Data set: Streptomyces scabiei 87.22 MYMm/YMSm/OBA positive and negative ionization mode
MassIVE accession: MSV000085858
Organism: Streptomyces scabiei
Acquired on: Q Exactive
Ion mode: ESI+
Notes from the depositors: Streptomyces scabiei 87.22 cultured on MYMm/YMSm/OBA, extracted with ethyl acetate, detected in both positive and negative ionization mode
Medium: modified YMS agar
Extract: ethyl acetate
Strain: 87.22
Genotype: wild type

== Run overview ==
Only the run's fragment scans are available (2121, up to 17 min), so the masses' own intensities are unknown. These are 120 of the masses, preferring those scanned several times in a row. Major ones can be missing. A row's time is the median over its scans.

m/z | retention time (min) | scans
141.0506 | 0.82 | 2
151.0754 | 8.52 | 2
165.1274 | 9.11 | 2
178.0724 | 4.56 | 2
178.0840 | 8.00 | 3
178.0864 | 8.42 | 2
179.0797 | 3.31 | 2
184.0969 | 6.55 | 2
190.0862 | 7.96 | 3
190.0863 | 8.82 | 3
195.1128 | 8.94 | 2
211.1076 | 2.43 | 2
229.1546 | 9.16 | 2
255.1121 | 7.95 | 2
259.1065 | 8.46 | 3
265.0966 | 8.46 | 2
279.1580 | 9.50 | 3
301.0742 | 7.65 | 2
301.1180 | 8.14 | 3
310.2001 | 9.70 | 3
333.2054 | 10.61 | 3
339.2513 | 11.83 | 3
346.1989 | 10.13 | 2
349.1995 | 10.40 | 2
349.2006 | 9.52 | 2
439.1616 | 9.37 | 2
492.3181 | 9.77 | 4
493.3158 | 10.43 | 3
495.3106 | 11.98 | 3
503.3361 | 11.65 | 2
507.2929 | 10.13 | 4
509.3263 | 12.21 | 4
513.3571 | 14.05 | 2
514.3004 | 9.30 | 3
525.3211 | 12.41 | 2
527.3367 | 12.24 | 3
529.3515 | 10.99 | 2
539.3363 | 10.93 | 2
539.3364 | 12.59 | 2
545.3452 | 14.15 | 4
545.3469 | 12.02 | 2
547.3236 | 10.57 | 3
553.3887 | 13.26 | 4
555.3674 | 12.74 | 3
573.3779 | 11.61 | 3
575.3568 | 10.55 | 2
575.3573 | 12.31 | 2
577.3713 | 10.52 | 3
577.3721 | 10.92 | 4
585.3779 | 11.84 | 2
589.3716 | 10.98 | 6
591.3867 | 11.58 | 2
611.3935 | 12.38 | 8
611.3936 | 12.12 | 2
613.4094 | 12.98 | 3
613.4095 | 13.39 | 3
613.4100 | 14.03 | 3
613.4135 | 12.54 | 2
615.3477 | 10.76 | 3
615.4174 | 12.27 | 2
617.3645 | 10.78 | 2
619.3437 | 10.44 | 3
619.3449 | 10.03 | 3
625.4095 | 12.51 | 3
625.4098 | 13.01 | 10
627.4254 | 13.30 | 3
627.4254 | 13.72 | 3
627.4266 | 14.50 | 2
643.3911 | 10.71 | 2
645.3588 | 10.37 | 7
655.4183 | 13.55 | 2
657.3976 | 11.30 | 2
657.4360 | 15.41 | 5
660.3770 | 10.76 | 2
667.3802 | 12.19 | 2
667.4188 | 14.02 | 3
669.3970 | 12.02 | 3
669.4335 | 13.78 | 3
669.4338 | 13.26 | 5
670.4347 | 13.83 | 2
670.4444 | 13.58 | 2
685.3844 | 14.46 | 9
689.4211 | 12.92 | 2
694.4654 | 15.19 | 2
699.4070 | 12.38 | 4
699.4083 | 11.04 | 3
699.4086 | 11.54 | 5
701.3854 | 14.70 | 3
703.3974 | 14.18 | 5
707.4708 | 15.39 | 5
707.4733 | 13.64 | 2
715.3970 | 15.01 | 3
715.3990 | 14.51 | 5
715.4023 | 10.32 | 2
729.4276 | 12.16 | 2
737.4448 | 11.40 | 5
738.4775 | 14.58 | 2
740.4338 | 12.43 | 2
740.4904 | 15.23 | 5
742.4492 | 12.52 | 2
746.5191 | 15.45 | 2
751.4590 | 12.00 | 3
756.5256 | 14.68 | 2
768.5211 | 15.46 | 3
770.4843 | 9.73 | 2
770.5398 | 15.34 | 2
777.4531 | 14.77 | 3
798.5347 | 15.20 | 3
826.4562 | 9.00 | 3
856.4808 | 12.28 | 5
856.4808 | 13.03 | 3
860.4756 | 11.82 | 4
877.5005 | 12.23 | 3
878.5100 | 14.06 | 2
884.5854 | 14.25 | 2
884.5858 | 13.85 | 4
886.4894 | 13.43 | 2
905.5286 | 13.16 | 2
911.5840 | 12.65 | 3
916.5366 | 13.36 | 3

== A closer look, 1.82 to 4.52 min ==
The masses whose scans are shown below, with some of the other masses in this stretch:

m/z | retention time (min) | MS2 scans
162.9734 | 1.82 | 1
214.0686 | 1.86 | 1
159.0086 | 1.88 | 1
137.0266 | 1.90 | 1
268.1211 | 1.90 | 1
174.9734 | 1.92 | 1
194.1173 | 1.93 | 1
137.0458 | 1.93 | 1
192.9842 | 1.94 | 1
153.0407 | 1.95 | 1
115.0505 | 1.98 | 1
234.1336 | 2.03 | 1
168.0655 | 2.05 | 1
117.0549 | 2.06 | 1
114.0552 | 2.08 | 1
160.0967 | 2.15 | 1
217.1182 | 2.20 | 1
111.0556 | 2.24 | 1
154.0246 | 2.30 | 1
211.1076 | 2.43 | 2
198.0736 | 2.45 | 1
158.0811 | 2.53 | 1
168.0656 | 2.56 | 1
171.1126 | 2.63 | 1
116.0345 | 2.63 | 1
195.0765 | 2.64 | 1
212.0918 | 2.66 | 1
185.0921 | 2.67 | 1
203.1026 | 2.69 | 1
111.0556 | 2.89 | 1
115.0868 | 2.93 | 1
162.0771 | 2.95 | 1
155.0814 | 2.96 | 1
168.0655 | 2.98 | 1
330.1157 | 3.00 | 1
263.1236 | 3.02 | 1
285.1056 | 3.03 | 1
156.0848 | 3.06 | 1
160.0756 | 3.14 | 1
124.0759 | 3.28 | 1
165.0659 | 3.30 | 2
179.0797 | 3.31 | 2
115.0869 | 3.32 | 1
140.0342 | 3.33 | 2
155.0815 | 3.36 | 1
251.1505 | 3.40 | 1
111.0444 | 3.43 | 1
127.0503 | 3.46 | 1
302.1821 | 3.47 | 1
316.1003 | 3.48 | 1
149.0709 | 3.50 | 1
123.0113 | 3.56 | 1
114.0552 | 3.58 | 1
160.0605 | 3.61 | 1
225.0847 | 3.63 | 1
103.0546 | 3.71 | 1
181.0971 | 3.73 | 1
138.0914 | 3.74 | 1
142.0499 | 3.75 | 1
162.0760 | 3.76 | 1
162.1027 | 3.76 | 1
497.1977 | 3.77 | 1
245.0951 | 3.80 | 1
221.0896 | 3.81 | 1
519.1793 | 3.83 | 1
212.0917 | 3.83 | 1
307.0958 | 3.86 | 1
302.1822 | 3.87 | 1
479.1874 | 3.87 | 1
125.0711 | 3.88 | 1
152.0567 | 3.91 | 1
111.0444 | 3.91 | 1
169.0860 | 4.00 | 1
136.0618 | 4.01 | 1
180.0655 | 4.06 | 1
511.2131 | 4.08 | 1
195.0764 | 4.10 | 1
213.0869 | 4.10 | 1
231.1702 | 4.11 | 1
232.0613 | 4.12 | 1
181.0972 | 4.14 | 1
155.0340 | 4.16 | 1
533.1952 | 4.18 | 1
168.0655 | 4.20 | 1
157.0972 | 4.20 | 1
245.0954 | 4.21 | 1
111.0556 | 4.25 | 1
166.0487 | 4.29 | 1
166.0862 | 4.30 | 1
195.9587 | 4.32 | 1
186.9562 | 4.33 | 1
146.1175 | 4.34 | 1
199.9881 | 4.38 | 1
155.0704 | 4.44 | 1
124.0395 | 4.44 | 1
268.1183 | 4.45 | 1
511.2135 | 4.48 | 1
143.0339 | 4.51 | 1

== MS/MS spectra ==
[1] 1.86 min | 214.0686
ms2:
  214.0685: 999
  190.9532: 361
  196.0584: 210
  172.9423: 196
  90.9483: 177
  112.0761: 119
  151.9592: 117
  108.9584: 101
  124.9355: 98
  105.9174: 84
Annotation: Losses from the precursor: H2O to 196.0584. By mass alone: 112.0761 C6H10NO+. No confident formula. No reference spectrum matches.

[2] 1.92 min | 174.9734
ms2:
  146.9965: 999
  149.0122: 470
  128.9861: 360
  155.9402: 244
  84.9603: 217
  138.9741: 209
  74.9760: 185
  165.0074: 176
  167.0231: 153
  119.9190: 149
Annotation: Reads as calcium adduct ion (CaC4H7O3S+). (p = 0.79)

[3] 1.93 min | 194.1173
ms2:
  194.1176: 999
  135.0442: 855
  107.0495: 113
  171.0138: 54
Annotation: Tentatively (4-carboxyphenyl)methyl-trimethylazanium, C[N+](C)(C)Cc1ccc(C(=O)O)cc1 or a related isomer (C11H16NO2, [M]+). (p = 0.51).
Structure candidates for C11H16NO2 [M]+, most likely first:
- (4-carboxyphenyl)methyl-trimethylazanium, C[N+](C)(C)Cc1ccc(C(=O)O)cc1 (0.33)
- (3-carboxyphenyl)methyl-trimethylazanium, C[N+](C)(C)Cc1cccc(C(=O)O)c1 (0.06)
- something else (0.61)
Fragment ions:
- 107.0495 = C7H7O+ loss of C4H9NO
- 135.0442 = C8H7O2+ loss of C3H9N
- 194.1176 = precursor

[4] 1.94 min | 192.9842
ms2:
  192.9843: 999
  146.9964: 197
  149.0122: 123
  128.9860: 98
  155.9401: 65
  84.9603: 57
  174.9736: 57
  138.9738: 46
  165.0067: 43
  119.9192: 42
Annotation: Reads as calcium adduct ion (CaC4H9O4S+). (p = 0.78)

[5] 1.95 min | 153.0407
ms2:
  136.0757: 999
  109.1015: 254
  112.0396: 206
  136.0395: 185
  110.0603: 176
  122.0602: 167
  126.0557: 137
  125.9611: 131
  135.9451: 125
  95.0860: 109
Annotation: By mass alone: 112.0396 C5H6NO2+. No confident formula. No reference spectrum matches.

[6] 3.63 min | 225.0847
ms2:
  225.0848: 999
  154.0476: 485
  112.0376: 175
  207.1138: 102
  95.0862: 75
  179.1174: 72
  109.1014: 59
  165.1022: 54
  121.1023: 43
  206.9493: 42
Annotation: C8H14N2NaO4+; most likely C8H14N2O4 as [M+Na]+. No structure assigned. (p = 0.91). Likely class: Carboxylic acids and derivatives.
Structure candidates for C8H14N2O4 [M+Na]+, most likely first:
- Hydroxyprolyl-Alanine, CC(NC(=O)C1CC(O)CN1)C(=O)O (0.12)
- 2-[[(2S)-2-acetamidopropanoyl]amino]propanoic acid, CC(=O)NC(C)C(=O)NC(C)C(=O)O (0.12)
- something else (0.76)
Fragment ions:
- 95.0862 = C7H11+
- 109.1014 = C8H13+
- 112.0376 = C3H7NNaO2+
- 154.0476 = C5H9NNaO3+ loss of C3H5NO
- 225.0848 = precursor

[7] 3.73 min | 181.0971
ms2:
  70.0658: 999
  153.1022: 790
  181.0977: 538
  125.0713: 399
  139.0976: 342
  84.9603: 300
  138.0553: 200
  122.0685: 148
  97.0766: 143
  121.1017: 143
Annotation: Ion formula C9H13N2O2+; adduct and structure open. (p = 0.96).
Fragment ions:
- 70.0658 = C4H8N+
- 97.0766 = C5H9N2+ loss of C4H4O2
- 125.0713 = C6H9N2O+ loss of C3H4O
- 138.0553 = C7H8NO2+ loss of C2H5N
- 153.1022 = C8H13N2O+ loss of CO
- 181.0977 = precursor

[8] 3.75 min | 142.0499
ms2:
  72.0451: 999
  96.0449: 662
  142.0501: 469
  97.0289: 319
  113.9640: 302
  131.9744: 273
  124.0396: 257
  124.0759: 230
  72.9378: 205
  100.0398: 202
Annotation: Ion formula C6H8NO3+; adduct and structure open. (p = 0.98).
Fragment ions:
- 72.0451 = C3H6NO+ loss of C3H2O2
- 96.0449 = C5H6NO+ loss of CH2O2
- 97.0289 = C5H5O2+ loss of CH3NO
- 100.0398 = C4H6NO2+ loss of C2H2O
- 124.0396 = C6H6NO2+ loss of H2O
- 142.0501 = precursor

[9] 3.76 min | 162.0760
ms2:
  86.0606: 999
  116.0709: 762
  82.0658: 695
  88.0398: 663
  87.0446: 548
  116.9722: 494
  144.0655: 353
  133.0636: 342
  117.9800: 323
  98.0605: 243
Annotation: Ion formula C6H12NO4+; adduct and structure open. (p = 1.00).
Fragment ions:
- 82.0658 = C5H8N+ loss of CH4O4
- 86.0606 = C4H8NO+ loss of C2H4O3
- 87.0446 = C4H7O2+ loss of C2H5NO2
- 88.0398 = C3H6NO2+ loss of C3H6O2
- 98.0605 = C5H8NO+ loss of CH2O2 + H2O
- 116.0709 = C5H10NO2+ loss of CH2O2
- 144.0655 = C6H10NO3+ loss of H2O

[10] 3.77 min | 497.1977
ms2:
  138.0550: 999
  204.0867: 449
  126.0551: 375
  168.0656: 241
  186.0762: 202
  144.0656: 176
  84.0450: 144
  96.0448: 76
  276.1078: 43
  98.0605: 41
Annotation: C19H32N2O13, seen as [M+H]+. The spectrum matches (NAG)(NAM)-None, CC(=O)NC1C(OC2C(CO)OC(O)C(NC(C)=O)C2OC(C)C(=O)O)OC(CO)C(O)C1O (MSI level 2). Belongs to Organic oxygen compounds / Organooxygen compounds.
Fragment ions:
- 84.0450 = C4H6NO+
- 98.0605 = C5H8NO+
- 126.0551 = C6H8NO2+
- 138.0550 = C7H8NO2+
- 144.0656 = C6H10NO3+
- 168.0656 = C8H10NO3+
- 186.0762 = C8H12NO4+
- 204.0867 = C8H14NO5+ HexNAc oxonium
- 276.1078 = C11H18NO7+ (*C1C(CO)OC(O)C(NC(C)=O)C1OC(C)C(=O)O)

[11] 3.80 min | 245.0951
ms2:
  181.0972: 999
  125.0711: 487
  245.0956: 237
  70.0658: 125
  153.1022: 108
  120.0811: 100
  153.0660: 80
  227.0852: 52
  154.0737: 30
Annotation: C10H17N2O3S+; most likely C10H16N2O3S as [M+H]+. No structure assigned. (p = 0.95).
Structure candidates for C10H16N2O3S [M+H]+, most likely first:
- Cyclo(L-Pro-OMet), C[S+]([O-])CCC1NC(=O)C2CCCN2C1=O (0.49)
- something else (0.51)
Fragment ions:
- 70.0658 = C4H8N+
- 120.0811 = C8H10N+
- 125.0711 = C6H9N2O+
- 153.0660 = C7H9N2O2+ loss of C3H8OS
- 153.1022 = C8H13N2O+ loss of C2H4O2S
- 181.0972 = C9H13N2O2+ loss of CH4OS
- 227.0852 = C10H15N2O2S+ loss of H2O
- 245.0956 = precursor

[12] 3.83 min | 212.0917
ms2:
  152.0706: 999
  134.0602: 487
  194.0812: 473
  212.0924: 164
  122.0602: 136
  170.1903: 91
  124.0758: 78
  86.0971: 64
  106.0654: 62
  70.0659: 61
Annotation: C10H14NO4+; most likely C10H13NO4 as [M+H]+. No structure assigned. (p = 0.94).
Structure candidates for C10H13NO4 [M+H]+, most likely first:
- CC(=O)OCc1c(CO)cnc(C)c1O (0.08)
- CC(=O)OCc1cnc(C)c(O)c1CO (in silico) (0.03)
- something else (0.89)
Fragment ions:
- 70.0659 = C4H8N+
- 106.0654 = C7H8N+
- 122.0602 = C7H8NO+ loss of C3H6O3
- 124.0758 = C7H10NO+ loss of C3H4O3
- 134.0602 = C8H8NO+ loss of C2H6O3
- 152.0706 = C8H10NO2+ loss of C2H4O2
- 194.0812 = C10H12NO3+ loss of H2O
- 212.0924 = precursor

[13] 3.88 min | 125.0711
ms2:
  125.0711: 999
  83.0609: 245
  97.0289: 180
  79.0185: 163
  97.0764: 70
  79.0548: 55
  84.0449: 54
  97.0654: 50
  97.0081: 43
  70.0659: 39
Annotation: Ion formula C6H9N2O+; adduct and structure open. May be an in-source fragment. (p = 0.98).
Fragment ions:
- 70.0659 = C4H8N+ loss of C2HNO
- 79.0185 = C5H3O+ loss of CH6N2
- 83.0609 = C4H7N2+ loss of C2H2O
- 84.0449 = C4H6NO+ loss of C2H3N
- 97.0764 = C5H9N2+ loss of CO
- 125.0711 = precursor

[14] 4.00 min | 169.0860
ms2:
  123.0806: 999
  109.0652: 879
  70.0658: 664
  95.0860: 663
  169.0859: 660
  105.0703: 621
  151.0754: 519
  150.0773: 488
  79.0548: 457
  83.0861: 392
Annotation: Losses from the precursor: CH2O2 to 123.0806, C2H4O2 to 109.0652, CH2O2 + H2O to 105.0703, C2H2O3 to 95.0860. By mass alone: 123.0806 C8H11O+, 109.0652 C7H9O+, 105.0703 C8H9+, 95.0860 C7H11+, 83.0861 C6H11+, 79.0548 C6H7+. No confident formula. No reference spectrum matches.

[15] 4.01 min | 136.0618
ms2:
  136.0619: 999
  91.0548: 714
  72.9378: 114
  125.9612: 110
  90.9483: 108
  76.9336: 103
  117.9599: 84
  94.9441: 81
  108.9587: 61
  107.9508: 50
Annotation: Tentative composition C5H6N5+.

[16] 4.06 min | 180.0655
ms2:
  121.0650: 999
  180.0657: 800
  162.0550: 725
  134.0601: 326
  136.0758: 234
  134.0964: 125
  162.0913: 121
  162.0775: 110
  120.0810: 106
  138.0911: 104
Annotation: C9H10NO3+; most likely C9H9NO3 as [M+H]+. No structure assigned. (p = 0.84).
Structure candidates for C9H9NO3 [M+H]+, most likely first:
- N-(4-hydroxyphenyl)-2-oxopropanamide, CC(=O)C(=O)Nc1ccc(O)cc1 (0.29)
- something else (0.71)
Fragment ions:
- 121.0650 = C8H9O+ loss of CHNO2
- 134.0601 = C8H8NO+ loss of CH2O2
- 136.0758 = C8H10NO+ loss of CO2
- 162.0550 = C9H8NO2+ loss of H2O
- 180.0657 = precursor

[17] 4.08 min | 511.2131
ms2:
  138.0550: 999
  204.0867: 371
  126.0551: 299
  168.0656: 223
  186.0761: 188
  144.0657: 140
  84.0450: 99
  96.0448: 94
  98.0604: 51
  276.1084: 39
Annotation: Ion formula C20H35N2O13+; adduct and structure open. (p = 1.00). Likely class: Organooxygen compounds.
Fragment ions:
- 84.0450 = C4H6NO+
- 96.0448 = C5H6NO+
- 98.0604 = C5H8NO+
- 126.0551 = C6H8NO2+
- 138.0550 = C7H8NO2+
- 144.0657 = C6H10NO3+
- 168.0656 = C8H10NO3+
- 186.0761 = C8H12NO4+
- 204.0867 = C8H14NO5+

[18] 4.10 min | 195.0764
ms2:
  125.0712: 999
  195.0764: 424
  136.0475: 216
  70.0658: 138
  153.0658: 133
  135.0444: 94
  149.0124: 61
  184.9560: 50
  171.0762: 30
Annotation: Ion formula C9H11N2O3+; adduct and structure open. (p = 0.98).
Structure candidates for C9H12N2O4 [M+H-H2O]+, most likely first:
- O=C(O)CC1NC(=O)C2CCCN2C1=O (0.27)
- something else (0.73)
Fragment ions:
- 70.0658 = C4H8N+
- 125.0712 = C6H9N2O+ loss of C3H2O2
- 135.0444 = C8H7O2+ loss of CH4N2O
- 153.0658 = C7H9N2O2+ loss of C2H2O
- 195.0764 = precursor

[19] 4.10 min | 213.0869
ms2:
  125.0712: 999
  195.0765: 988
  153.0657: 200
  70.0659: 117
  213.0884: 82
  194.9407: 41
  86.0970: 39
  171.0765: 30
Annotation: Tentatively O=C(O)CC1NC(=O)C2CCCN2C1=O or a related isomer (C9H12N2O4, [M+H]+). (p = 0.57). Likely class: Carboxylic acids and derivatives.
Fragment ions:
- 70.0659 = C4H8N+
- 125.0712 = C6H9N2O+ loss of C3H4O3
- 153.0657 = C7H9N2O2+ loss of C2H4O2
- 195.0765 = C9H11N2O3+ loss of H2O
- 213.0884 = precursor

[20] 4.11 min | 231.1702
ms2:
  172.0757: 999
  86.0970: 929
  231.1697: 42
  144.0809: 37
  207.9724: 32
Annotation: C11H23N2O3+; most likely C11H22N2O3 as [M+H]+. No structure assigned.

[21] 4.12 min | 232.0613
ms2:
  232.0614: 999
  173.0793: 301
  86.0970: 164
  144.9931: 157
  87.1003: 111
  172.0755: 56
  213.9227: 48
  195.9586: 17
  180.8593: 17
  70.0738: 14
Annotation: C7H15NNaO4S+; most likely C7H15NO4S as [M+Na]+. No structure assigned. (p = 0.77).
Fragment ions:
- 86.0970 = C5H12N+
- 144.9931 = C3H6NaO3S+ loss of C4H9NO
- 173.0793 = C6H14NaO4+ loss of CHNS
- 232.0614 = precursor

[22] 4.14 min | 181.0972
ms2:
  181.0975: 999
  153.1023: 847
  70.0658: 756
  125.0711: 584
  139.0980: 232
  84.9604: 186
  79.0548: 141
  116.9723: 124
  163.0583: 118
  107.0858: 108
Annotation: Ion formula C9H13N2O2+; adduct and structure open. (p = 0.98).
Fragment ions:
- 70.0658 = C4H8N+
- 79.0548 = C6H7+
- 107.0858 = C8H11+ loss of CH2N2O2
- 125.0711 = C6H9N2O+ loss of C3H4O
- 153.1023 = C8H13N2O+ loss of CO
- 181.0975 = precursor

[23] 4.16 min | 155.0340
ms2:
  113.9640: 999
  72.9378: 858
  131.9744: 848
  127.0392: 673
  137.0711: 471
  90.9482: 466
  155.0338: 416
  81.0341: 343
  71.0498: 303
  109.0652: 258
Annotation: Losses from the precursor: CO to 127.0392, C2H2O3 to 81.0341. By mass alone: 127.0392 C6H7O3+, 81.0341 C5H5O+. No confident formula. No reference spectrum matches.

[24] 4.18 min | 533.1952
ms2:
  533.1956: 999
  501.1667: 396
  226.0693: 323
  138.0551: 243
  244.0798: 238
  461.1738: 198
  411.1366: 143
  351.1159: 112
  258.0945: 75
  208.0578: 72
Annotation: C20H34N2NaO13+; most likely C20H34N2O13 as [M+Na]+. No structure assigned. (p = 0.97). Likely class: Organooxygen compounds.
Structure candidates for C20H34N2O13 [M+Na]+, most likely first:
- COC1OC(CO)C(OC2OC(CO)C(O)C(O)C2NC(C)=O)C(OC(C)C(=O)O)C1NC(C)=O (in silico) (0.18)
- something else (0.82)
Fragment ions:
- 138.0551 = C7H8NO2+
- 208.0578 = C8H11NNaO4+
- 226.0693 = C8H13NNaO5+
- 244.0798 = C8H15NNaO6+
- 258.0945 = C9H17NNaO6+
- 351.1159 = C14H20N2NaO7+
- 461.1738 = C17H30N2NaO11+ loss of C3H4O2
- 533.1956 = precursor

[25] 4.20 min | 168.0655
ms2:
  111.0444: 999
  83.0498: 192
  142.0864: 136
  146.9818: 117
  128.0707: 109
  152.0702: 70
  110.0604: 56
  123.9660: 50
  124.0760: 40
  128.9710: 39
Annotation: Ion formula C8H10NO3+; adduct and structure open. (p = 0.98).
Fragment ions:
- 83.0498 = C5H7O+ loss of C3H3NO2
- 110.0604 = C6H8NO+ loss of C2H2O2
- 111.0444 = C6H7O2+ loss of C2H3NO
- 124.0760 = C7H10NO+ loss of CO2

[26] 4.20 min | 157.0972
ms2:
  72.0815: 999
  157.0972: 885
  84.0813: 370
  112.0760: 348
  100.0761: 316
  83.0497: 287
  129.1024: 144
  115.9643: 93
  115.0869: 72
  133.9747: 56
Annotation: C7H13N2O2+; most likely C7H12N2O2 as [M+H]+. No structure assigned. (p = 0.98). Likely class: Carboxylic acids and derivatives.
Structure candidates for C7H12N2O2 [M+H]+, most likely first:
- CC(C)C1NC(=O)CNC1=O (0.10)
- 3-propylpiperazine-2,5-dione, CCCC1NC(=O)CNC1=O (0.03)
- something else (0.87)
Fragment ions:
- 72.0815 = C4H10N+ loss of C3H3NO2
- 83.0497 = C5H7O+ loss of C2H6N2O
- 84.0813 = C5H10N+ loss of C2H3NO2
- 100.0761 = C5H10NO+ loss of C2H3NO
- 112.0760 = C6H10NO+ loss of CH3NO
- 115.0869 = C5H11N2O+ loss of C2H2O
- 129.1024 = C6H13N2O+ loss of CO
- 157.0972 = precursor

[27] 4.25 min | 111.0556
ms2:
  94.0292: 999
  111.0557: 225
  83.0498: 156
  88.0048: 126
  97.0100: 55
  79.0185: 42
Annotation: C5H7N2O+; most likely C5H6N2O as [M+H]+. No structure assigned. (p = 0.95).
Fragment ions:
- 94.0292 = C5H4NO+ loss of NH3
- 111.0557 = precursor

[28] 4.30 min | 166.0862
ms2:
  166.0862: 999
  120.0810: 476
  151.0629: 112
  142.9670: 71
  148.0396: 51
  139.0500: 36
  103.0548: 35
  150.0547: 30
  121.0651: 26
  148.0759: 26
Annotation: Ion formula C9H12NO2+; adduct and structure open. (p = 1.00).
Fragment ions:
- 103.0548 = C8H7+ loss of CH5NO2
- 120.0810 = C8H10N+ loss of CH2O2
- 121.0651 = C8H9O+ loss of CH3NO
- 148.0759 = C9H10NO+ loss of H2O
- 150.0547 = C8H8NO2+ loss of CH4
- 151.0629 = C8H9NO2+•
- 166.0862 = precursor

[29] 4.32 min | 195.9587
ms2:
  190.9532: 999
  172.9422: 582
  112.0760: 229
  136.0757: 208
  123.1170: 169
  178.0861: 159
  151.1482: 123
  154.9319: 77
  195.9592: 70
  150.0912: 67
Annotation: No confident formula. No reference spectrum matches.

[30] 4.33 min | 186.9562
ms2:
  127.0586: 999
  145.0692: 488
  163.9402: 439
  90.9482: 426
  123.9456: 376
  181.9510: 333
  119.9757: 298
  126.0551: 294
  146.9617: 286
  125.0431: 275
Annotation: Reads as iron adduct ion (FeC4H5NO4+). (p = 0.86)

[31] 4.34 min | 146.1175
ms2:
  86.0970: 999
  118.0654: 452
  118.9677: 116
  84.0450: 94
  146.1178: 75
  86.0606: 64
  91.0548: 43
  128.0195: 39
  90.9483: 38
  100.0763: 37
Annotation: Ion formula C7H16NO2+; adduct and structure open. (p = 1.00). Likely class: Carboxylic acids and derivatives.
Fragment ions:
- 84.0450 = C4H6NO+
- 86.0606 = C4H8NO+ loss of C3H8O
- 86.0970 = C5H12N+ loss of C2H4O2
- 146.1178 = precursor

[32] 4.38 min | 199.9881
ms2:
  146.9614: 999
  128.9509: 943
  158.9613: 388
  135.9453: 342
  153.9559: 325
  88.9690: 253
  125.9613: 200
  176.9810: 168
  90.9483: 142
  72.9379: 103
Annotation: Reads as inorganic or metal-containing ion. (p = 0.80)

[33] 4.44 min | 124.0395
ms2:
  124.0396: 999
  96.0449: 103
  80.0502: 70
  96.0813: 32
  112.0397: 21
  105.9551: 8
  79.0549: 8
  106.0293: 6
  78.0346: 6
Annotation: [M+H]+ of C6H5NO2; probably nicotinic acid, O=C(O)c1cccnc1 or a near isomer. (p = 0.73). Likely class: Pyridines and derivatives.
Structure candidates for C6H5NO2 [M+H]+, most likely first:
- nicotinic acid, O=C(O)c1cccnc1 (0.18)
- Isonicotinic acid, O=C(O)c1ccncc1 (0.07)
- 1,4-dihydrofuro[3,4-b]pyrrol-6-one, O=C1OCc2cc[nH]c21 (0.03)
- something else (0.72)
Fragment ions:
- 78.0346 = C5H4N+ loss of CH2O2
- 80.0502 = C5H6N+ loss of CO2
- 96.0449 = C5H6NO+ loss of CO
- 106.0293 = C6H4NO+ loss of H2O
- 124.0396 = precursor

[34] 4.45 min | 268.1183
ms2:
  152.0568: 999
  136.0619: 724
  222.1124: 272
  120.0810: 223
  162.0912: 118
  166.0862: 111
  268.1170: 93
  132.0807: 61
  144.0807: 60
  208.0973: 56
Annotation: Losses from the precursor: CH2O2 to 222.1124. By mass alone: 162.0912 C10H12NO+, 144.0807 C10H10N+, 136.0619 C5H6N5+, 132.0807 C9H10N+, 120.0810 C8H10N+. No confident formula. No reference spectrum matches.

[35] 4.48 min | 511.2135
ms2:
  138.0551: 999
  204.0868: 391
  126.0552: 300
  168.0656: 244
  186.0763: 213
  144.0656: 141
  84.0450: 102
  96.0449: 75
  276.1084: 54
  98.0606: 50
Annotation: Ion formula C20H35N2O13+; adduct and structure open. (p = 1.00). Likely class: Organooxygen compounds.
Fragment ions:
- 84.0450 = C4H6NO+
- 96.0449 = C5H6NO+
- 98.0606 = C5H8NO+
- 126.0552 = C6H8NO2+
- 138.0551 = C7H8NO2+
- 144.0656 = C6H10NO3+
- 168.0656 = C8H10NO3+
- 186.0763 = C8H12NO4+
- 204.0868 = C8H14NO5+
- 276.1084 = C11H18NO7+

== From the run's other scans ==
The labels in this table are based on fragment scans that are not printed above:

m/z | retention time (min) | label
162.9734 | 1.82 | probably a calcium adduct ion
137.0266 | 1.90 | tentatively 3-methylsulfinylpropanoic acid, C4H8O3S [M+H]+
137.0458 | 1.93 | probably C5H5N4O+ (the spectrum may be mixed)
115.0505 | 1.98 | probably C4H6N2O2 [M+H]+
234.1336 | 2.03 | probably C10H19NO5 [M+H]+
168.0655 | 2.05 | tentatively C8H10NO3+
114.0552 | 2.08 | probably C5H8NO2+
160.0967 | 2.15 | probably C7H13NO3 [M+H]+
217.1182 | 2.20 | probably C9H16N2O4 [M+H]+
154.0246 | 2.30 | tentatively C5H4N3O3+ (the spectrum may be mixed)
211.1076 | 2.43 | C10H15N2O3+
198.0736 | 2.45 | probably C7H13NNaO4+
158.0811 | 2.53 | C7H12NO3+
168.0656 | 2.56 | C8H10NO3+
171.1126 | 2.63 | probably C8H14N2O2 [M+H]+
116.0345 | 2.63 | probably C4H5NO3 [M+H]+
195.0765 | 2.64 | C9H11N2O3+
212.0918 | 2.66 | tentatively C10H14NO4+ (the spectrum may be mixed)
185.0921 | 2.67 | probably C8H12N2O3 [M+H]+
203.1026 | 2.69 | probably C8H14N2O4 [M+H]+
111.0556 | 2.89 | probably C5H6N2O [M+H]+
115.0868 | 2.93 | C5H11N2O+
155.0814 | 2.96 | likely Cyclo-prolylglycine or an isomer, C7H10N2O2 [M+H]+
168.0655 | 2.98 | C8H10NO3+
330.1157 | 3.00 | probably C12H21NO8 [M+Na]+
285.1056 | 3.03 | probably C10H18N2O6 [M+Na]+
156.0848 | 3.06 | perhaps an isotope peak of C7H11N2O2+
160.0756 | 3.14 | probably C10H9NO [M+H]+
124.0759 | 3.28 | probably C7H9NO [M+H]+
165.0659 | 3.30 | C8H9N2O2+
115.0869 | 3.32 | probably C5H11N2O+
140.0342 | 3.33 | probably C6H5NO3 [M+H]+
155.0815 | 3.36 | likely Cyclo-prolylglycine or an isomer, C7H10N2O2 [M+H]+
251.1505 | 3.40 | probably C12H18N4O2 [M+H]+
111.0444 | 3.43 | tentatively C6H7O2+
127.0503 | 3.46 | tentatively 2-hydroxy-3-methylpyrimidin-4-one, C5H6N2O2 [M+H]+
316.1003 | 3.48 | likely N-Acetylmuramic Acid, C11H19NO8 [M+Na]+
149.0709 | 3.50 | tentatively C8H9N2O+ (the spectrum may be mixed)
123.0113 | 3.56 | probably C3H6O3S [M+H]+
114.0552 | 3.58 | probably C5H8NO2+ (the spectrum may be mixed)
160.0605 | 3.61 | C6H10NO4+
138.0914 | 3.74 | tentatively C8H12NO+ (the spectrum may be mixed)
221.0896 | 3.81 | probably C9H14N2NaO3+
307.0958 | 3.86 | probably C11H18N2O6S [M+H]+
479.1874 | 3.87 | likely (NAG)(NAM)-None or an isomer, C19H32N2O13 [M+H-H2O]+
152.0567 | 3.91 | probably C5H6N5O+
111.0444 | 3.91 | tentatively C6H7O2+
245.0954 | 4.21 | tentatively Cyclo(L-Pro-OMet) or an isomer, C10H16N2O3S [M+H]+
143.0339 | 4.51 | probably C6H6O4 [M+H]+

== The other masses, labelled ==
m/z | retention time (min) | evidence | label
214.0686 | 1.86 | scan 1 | no label
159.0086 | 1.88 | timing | probably [M+Na]+ of the molecule that gives 137.0266 (tentatively 3-methylsulfinylpropanoic acid)
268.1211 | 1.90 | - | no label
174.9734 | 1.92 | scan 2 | probably a calcium adduct ion
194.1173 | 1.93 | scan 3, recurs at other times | tentatively (4-carboxyphenyl)methyl-trimethylazanium or an isomer, C11H16NO2 [M]+, usually a lab contaminant (perhaps background, or a peak's tail)
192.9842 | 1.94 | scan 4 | probably a calcium adduct ion
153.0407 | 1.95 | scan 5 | no label
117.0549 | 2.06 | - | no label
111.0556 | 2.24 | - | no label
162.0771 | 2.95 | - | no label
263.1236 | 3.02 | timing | probably [M+H]+ of the molecule that gives 285.1056 (C10H18N2O6)
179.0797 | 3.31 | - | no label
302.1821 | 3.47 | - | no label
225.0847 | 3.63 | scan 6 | probably C8H14N2O4 [M+Na]+
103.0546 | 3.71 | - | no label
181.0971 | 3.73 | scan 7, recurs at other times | C9H13N2O2+ (perhaps background, or a peak's tail)
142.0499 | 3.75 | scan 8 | C6H8NO3+
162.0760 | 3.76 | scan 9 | C6H12NO4+
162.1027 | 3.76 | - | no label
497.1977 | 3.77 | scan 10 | putatively (NAG)(NAM)-None, C19H32N2O13 [M+H]+
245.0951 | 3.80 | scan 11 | probably C10H16N2O3S [M+H]+
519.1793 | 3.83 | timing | probably [M+Na]+ of the molecule that gives 497.1977 (putatively (NAG)(NAM)-None)
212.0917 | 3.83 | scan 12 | probably C10H13NO4 [M+H]+
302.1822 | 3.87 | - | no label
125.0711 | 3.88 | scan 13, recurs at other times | C6H9N2O+ (perhaps background, or a peak's tail)
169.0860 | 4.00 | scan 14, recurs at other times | no label (perhaps background, or a peak's tail)
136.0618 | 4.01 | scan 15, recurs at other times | tentatively C5H6N5+ (perhaps background, or a peak's tail)
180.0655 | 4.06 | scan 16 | probably C9H9NO3 [M+H]+
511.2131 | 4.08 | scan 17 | C20H35N2O13+
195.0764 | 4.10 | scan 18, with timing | probably [M+H-H2O]+ of the molecule that gives 213.0869 (tentatively O=C(O)CC1NC(=O)C2CCCN2C1=O or an isomer)
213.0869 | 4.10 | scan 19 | tentatively O=C(O)CC1NC(=O)C2CCCN2C1=O or an isomer, C9H12N2O4 [M+H]+
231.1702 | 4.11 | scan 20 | probably C11H22N2O3 [M+H]+
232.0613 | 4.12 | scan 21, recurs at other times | probably C7H15NO4S [M+Na]+ (perhaps background, or a peak's tail)
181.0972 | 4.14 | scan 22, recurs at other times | C9H13N2O2+ (perhaps background, or a peak's tail)
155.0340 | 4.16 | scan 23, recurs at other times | no label (perhaps background, or a peak's tail)
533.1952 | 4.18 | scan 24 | probably C20H34N2O13 [M+Na]+
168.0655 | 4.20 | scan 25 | C8H10NO3+
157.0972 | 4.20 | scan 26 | probably C7H12N2O2 [M+H]+
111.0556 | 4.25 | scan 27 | probably C5H6N2O [M+H]+
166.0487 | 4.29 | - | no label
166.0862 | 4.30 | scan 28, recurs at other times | C9H12NO2+ (perhaps background, or a peak's tail)
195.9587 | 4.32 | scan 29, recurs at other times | no label (perhaps background, or a peak's tail)
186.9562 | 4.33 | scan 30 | probably an iron adduct ion
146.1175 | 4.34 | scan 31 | C7H16NO2+
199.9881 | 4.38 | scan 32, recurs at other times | probably an inorganic or metal-containing ion (perhaps background, or a peak's tail)
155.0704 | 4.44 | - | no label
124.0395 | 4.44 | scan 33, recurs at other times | likely nicotinic acid or an isomer, C6H5NO2 [M+H]+ (perhaps background, or a peak's tail)
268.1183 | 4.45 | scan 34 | no label
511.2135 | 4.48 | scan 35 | C20H35N2O13+

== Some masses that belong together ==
- At 1.90 min, 2 masses probably come from one molecule, tentatively 3-methylsulfinylpropanoic acid (C4H8O3S): 137.0266 [M+H]+ and 159.0086 [M+Na]+.
- At 3.03 min, 2 masses probably come from one molecule, C10H18N2O6: 285.1056 [M+Na]+ and 263.1236 [M+H]+.
- At 3.77 min, 2 masses probably come from one molecule, putatively (NAG)(NAM)-None (C19H32N2O13): 497.1977 [M+H]+ and 519.1793 [M+Na]+.
- At 4.10 min, 2 masses probably come from one molecule, tentatively O=C(O)CC1NC(=O)C2CCCN2C1=O or an isomer (C9H12N2O4): 213.0869 [M+H]+ and 195.0764 [M+H-H2O]+.